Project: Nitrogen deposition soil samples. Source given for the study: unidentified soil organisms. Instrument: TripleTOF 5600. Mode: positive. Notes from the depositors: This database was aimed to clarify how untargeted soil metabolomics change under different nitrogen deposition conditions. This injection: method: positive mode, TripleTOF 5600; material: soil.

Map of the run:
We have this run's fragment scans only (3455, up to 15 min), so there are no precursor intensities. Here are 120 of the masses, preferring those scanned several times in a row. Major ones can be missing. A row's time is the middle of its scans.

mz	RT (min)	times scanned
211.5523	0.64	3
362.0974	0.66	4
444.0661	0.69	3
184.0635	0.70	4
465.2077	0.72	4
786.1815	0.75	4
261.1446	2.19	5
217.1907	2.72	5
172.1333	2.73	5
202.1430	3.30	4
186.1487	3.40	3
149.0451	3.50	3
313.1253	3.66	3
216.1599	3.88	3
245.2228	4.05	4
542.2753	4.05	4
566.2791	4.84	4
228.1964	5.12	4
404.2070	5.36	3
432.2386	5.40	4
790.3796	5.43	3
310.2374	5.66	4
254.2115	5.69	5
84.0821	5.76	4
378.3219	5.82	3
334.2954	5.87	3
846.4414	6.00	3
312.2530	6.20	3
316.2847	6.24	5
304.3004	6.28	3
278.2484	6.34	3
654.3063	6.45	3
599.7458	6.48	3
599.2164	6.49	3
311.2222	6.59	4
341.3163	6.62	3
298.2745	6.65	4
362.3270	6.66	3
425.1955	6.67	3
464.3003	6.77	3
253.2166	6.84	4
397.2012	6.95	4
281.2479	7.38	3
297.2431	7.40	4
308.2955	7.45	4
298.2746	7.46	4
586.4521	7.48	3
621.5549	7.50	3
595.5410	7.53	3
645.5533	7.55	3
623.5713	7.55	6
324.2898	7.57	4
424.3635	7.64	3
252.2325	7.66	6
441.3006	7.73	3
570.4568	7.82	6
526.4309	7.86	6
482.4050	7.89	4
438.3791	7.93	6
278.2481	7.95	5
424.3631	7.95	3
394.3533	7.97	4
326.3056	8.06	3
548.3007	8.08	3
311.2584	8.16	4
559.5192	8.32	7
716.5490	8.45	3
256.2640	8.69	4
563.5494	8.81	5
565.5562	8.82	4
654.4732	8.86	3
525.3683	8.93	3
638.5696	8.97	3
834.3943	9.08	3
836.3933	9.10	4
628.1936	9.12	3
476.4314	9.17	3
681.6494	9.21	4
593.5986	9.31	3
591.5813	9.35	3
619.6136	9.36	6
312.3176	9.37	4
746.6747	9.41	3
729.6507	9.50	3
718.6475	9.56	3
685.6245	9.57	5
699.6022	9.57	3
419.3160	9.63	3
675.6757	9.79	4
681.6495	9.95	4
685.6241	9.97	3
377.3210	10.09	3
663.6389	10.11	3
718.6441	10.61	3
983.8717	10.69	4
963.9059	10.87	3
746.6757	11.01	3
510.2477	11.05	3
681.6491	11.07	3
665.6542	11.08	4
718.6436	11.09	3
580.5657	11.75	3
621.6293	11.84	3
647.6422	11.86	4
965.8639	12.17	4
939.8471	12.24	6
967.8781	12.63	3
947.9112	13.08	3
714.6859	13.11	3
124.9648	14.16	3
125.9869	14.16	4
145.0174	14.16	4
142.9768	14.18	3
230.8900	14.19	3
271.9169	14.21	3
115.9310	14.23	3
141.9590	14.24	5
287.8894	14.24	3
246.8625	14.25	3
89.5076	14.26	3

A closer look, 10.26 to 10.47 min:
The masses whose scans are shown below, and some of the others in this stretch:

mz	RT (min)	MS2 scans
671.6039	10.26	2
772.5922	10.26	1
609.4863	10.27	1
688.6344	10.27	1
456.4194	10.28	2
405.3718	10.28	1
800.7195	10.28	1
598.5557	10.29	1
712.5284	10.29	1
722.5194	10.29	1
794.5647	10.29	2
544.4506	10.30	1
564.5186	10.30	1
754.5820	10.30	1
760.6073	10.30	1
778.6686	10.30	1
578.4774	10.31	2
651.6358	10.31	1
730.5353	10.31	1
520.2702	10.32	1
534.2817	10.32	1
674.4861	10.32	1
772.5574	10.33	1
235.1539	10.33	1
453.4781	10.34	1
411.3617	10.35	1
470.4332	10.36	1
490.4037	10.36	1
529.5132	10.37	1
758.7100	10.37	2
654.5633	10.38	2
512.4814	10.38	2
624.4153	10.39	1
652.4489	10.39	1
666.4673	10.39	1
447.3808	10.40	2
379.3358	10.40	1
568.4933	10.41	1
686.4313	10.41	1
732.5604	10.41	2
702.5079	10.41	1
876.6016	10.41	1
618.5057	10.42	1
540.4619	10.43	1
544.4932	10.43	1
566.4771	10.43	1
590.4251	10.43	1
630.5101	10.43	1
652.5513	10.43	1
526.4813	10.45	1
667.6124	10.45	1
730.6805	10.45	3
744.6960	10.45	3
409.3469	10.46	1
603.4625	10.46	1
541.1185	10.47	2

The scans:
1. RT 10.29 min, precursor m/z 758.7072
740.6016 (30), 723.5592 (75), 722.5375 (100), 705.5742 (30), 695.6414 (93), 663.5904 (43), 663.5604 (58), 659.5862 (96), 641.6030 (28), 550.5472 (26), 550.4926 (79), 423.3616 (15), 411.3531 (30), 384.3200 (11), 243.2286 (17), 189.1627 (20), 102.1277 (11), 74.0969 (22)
Low-mass fragments fit 102.1277 C6H16N+, 74.0969 C4H12N+.

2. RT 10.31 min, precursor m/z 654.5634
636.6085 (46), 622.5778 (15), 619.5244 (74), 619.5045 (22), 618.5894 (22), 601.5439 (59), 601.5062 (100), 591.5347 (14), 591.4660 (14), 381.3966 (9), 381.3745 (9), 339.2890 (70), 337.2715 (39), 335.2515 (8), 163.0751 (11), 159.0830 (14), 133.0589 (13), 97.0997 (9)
Composition C39H76NO6+; not identified further. A better scan would help confirm this.

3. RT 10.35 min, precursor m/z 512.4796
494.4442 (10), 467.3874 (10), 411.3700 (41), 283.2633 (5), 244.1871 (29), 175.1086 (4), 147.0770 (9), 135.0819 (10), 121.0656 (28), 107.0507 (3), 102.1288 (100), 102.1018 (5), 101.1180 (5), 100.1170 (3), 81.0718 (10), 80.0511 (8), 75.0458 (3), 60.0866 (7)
Low-mass fragments fit 102.1288 C6H16N+, 80.0511 C5H6N+. Candidate ion formulas, none certain: C30H62N3O3+ 0.29.

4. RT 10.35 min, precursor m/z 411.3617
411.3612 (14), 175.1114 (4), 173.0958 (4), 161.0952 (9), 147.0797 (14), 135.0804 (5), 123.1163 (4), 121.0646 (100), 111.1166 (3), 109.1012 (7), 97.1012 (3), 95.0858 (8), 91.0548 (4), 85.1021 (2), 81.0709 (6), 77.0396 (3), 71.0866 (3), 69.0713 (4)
Composition C29H47O+; not identified further.
Chance of each structure for C29H46O [M+H]+:
stigmast-1,4-dien-3-one, CCC(CCC(C)C1CCC2C3CCC4=CC(=O)C=CC4(C)C3CCC12C)C(C)C (0.40)
5DFB5B8A-B23B-476A-A16D-E3081D5A7195, CCC(CCC(C)C1CCC2C3CCC4=CC=CC(=O)C4(C)C3CCC12C)C(C)C (0.04)
something else (0.56)
Assigned peaks:
411.3612 = C29H47O+ (precursor)
161.0952 = C11H13O+
147.0797 = C10H11O+
135.0804 = C9H11O+
121.0646 = C8H9O+
109.1012 = C8H13+
95.0858 = C7H11+
81.0709 = C6H9+

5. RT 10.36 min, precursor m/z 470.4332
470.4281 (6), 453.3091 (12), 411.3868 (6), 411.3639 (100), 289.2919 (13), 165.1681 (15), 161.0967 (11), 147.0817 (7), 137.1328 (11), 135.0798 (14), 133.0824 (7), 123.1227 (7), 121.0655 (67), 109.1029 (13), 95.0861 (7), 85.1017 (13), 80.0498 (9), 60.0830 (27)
Low-mass fragments fit 137.1328 C10H17+, 95.0861 C7H11+, 85.1017 C6H13+, 80.0498 C5H6N+. Candidate ion formulas, none certain: C32H56NO+ 0.41.

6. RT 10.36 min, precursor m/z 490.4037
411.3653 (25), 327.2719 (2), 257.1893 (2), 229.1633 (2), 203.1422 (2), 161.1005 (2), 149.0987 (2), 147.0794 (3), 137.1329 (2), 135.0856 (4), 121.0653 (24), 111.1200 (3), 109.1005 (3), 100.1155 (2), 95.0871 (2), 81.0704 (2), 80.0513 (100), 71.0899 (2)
Ion formula probably C34H52NO+. Much of the strong signal is not assigned to this ion.

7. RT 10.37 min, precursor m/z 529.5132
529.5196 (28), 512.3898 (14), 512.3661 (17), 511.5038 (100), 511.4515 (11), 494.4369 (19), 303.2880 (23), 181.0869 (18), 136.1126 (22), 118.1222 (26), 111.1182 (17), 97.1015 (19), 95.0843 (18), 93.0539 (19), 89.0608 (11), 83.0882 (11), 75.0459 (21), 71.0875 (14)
Neutral losses: H2O to 511.5038. Low-mass fragments fit 136.1126 C9H14N+, 118.1222 C6H16NO+, 111.1182 C8H15+, 97.1015 C7H13+, 93.0539 C3H9O3+, 89.0608 C4H9O2+. Candidate ion formulas, none certain: C35H65N2O+ 0.13.

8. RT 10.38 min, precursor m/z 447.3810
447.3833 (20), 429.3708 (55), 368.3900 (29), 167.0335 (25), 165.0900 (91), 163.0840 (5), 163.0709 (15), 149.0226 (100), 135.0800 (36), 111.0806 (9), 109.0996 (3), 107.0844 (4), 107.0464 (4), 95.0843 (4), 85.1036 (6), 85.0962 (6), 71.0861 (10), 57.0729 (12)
C29H51O3+; most likely C29H50O3 as [M+H]+. No structure assigned. Class: Prenol lipids.
Chance of each structure for C29H50O3 [M+H]+:
Tocopherylquinone, CC1=C(C)C(=O)C(CCC(C)(O)CCCC(C)CCCC(C)CCCC(C)C)=C(C)C1=O (0.42)
Cc1c(O)c(C)c2c(c1CO)OC(C)(CCCC(C)CCCC(C)CCCC(C)C)CC2 (0.17)
CC1=C(C)C2=C(CCC(C)(CCCC(C)CCCC(C)CCCC(C)C)O2)C(C)(O)C1=O (0.06)
CC1=C(C)C2(O)OC(C)(CCCC(C)CCCC(C)CCCC(C)C)CCC2=C(C)C1=O (0.05)
CCCCCCCCCCCCCCCCC1(C)CCC2=C(C)C(=O)C(C)=C(C)C2(O)O1 (0.05)
something else (0.25)
Assigned peaks:
447.3833 = C29H51O3+ (precursor)
429.3708 = C29H49O2+ (loss of H2O)
165.0900 = C10H13O2+
135.0800 = C9H11O+
111.0806 = C7H11O+
107.0844 = C8H11+
95.0843 = C7H11+
71.0861 = C5H11+

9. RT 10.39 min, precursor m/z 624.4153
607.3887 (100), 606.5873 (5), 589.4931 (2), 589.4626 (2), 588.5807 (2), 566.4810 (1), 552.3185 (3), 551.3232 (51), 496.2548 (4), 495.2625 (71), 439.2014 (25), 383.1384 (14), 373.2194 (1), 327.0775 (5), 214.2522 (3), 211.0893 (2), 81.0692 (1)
Ion formula probably C38H59NO4P+.
Chance of each structure for C38H55O4P [M+NH4]+:
CC(C)(C)c1ccc(OP(=O)(Oc2ccc(C(C)(C)C)cc2C(C)(C)C)Oc2ccc(C(C)(C)C)cc2C(C)(C)C)cc1 (in silico) (0.15)
something else (0.85)
Assigned peaks:
607.3887 = C38H56O4P+ (loss of NH3)
495.2625 = C30H40O4P+
439.2014 = C26H32O4P+
383.1384 = C22H24O4P+
327.0775 = C18H16O4P+

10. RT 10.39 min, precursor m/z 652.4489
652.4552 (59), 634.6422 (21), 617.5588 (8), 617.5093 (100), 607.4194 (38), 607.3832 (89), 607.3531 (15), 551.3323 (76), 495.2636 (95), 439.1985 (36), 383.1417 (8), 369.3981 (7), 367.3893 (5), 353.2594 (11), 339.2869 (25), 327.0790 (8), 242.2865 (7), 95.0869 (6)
Low-mass fragments fit 95.0869 C7H11+.

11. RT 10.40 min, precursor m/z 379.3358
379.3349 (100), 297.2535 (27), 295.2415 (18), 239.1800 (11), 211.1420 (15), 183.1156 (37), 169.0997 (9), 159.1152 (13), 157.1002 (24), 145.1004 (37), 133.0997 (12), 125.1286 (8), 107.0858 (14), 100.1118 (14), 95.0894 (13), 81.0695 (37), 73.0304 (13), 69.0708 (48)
Ion formula probably C28H43+. A better scan would help confirm this.
Assigned peaks:
379.3349 = C28H43+ (precursor)
295.2415 = C22H31+ (loss of C6H12)
239.1800 = C18H23+
183.1156 = C14H15+
157.1002 = C12H13+
145.1004 = C11H13+
107.0858 = C8H11+
81.0695 = C6H9+
69.0708 = C5H9+

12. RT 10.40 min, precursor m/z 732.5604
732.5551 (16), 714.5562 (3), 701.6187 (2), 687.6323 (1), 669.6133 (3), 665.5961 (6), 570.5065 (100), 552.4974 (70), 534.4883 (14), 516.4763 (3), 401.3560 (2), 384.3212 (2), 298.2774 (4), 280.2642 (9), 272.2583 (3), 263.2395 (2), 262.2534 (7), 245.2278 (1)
Tentatively the lipid HexCer 34:1;O4 (C40H77NO10, [M+H]+).
Assigned peaks:
732.5551 = C40H78NO10+ (precursor)
570.5065 = C34H68NO5+
552.4974 = C34H66NO4+
534.4883 = C34H64NO3+
280.2642 = C18H34NO+
262.2534 = C18H32N+

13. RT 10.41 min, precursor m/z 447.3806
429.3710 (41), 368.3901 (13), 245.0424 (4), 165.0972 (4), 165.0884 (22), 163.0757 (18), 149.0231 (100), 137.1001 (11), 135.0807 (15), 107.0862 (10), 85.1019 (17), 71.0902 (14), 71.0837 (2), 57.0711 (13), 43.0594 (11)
Ion formula probably C29H51O3+. A better scan would help confirm this.

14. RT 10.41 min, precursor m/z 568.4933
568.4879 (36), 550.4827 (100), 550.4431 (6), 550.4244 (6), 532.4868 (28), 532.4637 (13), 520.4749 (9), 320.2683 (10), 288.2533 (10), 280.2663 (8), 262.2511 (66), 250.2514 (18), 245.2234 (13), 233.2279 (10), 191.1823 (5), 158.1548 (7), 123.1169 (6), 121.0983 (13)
Tentatively the lipid Cer 34:2;O4 (C34H65NO5, [M+H]+).
Assigned peaks:
550.4827 = C34H64NO4+ (loss of H2O)
520.4749 = C33H62NO3+ (loss of CH4O2)
288.2533 = C16H34NO3+
280.2663 = C18H34NO+
262.2511 = C18H32N+
250.2514 = C17H32N+
233.2279 = C17H29+
158.1548 = C9H20NO+
123.1169 = C9H15+

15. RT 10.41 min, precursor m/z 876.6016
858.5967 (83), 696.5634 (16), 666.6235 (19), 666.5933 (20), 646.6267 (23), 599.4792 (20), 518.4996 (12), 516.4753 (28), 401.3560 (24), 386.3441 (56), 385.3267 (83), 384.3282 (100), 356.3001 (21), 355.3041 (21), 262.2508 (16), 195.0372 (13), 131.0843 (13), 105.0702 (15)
Neutral losses: H2O to 858.5967. Low-mass fragments fit 105.0702 C8H9+.

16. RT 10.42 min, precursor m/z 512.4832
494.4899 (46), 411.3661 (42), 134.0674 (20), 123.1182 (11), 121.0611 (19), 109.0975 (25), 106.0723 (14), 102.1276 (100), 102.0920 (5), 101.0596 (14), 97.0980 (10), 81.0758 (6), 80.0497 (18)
Low-mass fragments fit 123.1182 C9H15+, 102.1276 C6H16N+, 80.0497 C5H6N+.

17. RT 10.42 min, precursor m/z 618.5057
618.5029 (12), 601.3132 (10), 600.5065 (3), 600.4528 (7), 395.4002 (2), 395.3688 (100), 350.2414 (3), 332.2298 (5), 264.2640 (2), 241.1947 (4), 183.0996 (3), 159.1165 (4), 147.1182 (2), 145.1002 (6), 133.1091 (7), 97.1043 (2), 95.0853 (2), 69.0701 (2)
Ion formula probably C38H68NO5+. A better scan would help confirm this.
Assigned peaks:
395.3688 = C29H47+
145.1002 = C11H13+

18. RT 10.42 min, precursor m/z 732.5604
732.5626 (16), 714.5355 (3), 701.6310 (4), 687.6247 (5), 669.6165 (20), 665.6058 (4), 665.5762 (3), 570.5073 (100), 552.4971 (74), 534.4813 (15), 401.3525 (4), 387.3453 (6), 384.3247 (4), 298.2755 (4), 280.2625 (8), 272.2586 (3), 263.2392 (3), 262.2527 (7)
Tentatively the lipid HexCer 34:1;O4 (C40H77NO10, [M+H]+).
Assigned peaks:
732.5626 = C40H78NO10+ (precursor)
570.5073 = C34H68NO5+
552.4971 = C34H66NO4+
387.3453 = C23H47O4+
298.2755 = C18H36NO2+
280.2625 = C18H34NO+
262.2527 = C18H32N+

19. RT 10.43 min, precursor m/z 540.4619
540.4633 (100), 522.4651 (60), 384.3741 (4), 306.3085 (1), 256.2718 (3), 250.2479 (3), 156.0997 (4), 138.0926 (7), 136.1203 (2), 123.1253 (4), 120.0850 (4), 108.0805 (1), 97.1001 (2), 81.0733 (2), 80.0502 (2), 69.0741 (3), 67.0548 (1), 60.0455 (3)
Ion formula probably C32H62NO5+. A better scan would help confirm this.

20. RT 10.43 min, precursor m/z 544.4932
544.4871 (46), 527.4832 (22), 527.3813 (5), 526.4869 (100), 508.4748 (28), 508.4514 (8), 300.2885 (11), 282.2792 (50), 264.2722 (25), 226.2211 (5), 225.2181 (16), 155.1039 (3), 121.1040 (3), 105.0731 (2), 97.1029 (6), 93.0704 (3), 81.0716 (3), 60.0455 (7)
Tentatively the lipid Cer 32:0;O4 (C32H65NO5, [M+H]+).
Assigned peaks:
526.4869 = C32H64NO4+ (loss of H2O)
508.4748 = C32H62NO3+ (loss of 2 H2O)
300.2885 = C18H38NO2+
282.2792 = C18H36NO+
60.0455 = C2H6NO+

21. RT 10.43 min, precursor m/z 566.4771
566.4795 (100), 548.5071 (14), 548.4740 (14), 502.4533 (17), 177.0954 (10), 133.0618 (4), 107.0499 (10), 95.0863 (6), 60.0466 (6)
Appears at about the same time as scan 20, and together they fit one molecule, C32H65NO5, as [M+H]+ there and [M+Na]+ here. That would make the ion C32H65NNaO5+.

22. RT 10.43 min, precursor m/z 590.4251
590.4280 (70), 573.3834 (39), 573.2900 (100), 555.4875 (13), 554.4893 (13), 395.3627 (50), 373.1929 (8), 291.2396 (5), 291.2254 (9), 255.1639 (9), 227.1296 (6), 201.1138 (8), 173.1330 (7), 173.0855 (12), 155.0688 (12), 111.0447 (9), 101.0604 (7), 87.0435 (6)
Low-mass fragments fit 173.1330 C13H17+, 87.0435 C4H7O2+.

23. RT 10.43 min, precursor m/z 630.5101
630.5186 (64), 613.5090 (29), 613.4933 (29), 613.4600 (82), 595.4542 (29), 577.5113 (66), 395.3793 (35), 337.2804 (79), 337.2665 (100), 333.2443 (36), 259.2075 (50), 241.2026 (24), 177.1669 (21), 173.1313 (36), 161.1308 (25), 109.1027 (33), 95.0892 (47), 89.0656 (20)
Ion formula probably C39H68NO5+.

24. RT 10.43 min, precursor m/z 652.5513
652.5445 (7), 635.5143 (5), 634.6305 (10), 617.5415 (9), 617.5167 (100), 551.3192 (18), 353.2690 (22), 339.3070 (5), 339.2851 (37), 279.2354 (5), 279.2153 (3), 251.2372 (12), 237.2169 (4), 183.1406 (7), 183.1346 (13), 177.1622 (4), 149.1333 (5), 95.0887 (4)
C39H74NO6+; most likely C39H70O6 as [M+NH4]+. No structure assigned. Class: Glycerolipids.
Assigned peaks:
617.5167 = C39H69O5+ (loss of H2O + NH3)
353.2690 = C21H37O4+
339.3070 = C25H39+
251.2372 = C17H31O+
149.1333 = C11H17+

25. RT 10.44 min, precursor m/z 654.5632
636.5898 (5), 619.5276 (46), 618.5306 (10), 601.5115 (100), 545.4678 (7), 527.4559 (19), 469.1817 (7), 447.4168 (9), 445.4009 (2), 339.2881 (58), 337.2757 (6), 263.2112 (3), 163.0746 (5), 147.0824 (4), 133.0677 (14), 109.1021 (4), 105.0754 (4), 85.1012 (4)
Ion formula probably C39H76NO6+. A better scan would help confirm this.

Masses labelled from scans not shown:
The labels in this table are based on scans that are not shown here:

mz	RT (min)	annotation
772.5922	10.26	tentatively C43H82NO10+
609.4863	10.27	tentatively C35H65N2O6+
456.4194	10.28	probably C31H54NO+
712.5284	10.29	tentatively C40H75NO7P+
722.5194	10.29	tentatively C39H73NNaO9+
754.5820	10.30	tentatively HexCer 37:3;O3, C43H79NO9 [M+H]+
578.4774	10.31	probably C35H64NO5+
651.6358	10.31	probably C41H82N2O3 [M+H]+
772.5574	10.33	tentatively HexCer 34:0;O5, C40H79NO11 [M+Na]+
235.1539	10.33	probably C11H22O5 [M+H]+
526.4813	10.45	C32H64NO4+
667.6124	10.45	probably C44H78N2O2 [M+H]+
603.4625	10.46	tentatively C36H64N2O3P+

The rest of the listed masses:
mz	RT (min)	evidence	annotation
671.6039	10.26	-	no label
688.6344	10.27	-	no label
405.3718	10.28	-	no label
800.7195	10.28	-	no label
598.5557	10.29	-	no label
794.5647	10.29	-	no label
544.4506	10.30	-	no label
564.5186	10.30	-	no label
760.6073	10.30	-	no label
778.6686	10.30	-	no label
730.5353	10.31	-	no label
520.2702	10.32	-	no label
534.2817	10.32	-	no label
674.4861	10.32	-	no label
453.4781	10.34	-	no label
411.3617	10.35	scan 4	C29H47O+
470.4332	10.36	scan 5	no label
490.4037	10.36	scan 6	tentatively C34H52NO+ (the spectrum may be mixed)
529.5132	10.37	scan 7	no label
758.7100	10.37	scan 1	no label
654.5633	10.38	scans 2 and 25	probably C39H76NO6+
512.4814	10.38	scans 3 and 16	no label
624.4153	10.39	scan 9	tentatively C38H59NO4P+
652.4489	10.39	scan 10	no label
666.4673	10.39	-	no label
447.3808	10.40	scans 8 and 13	probably C29H50O3 [M+H]+
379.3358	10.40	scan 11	tentatively C28H43+
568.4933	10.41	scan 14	tentatively Cer 34:2;O4, C34H65NO5 [M+H]+
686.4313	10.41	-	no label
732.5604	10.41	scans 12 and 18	tentatively HexCer 34:1;O4, C40H77NO10 [M+H]+
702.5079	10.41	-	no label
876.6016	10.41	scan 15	no label
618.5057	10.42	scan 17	tentatively C38H68NO5+
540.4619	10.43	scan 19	tentatively C32H62NO5+
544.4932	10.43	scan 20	tentatively Cer 32:0;O4, C32H65NO5 [M+H]+
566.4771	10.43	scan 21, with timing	probably [M+Na]+ of the molecule that gives 544.4932 (tentatively Cer 32:0;O4)
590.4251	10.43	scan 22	no label
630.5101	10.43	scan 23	tentatively C39H68NO5+
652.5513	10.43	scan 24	probably C39H70O6 [M+NH4]+
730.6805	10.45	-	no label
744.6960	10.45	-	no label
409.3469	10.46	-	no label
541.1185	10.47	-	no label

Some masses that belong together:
- At 10.43 min, 2 masses probably come from one molecule, tentatively Cer 32:0;O4 (C32H65NO5): 544.4932 [M+H]+ and 566.4771 [M+Na]+.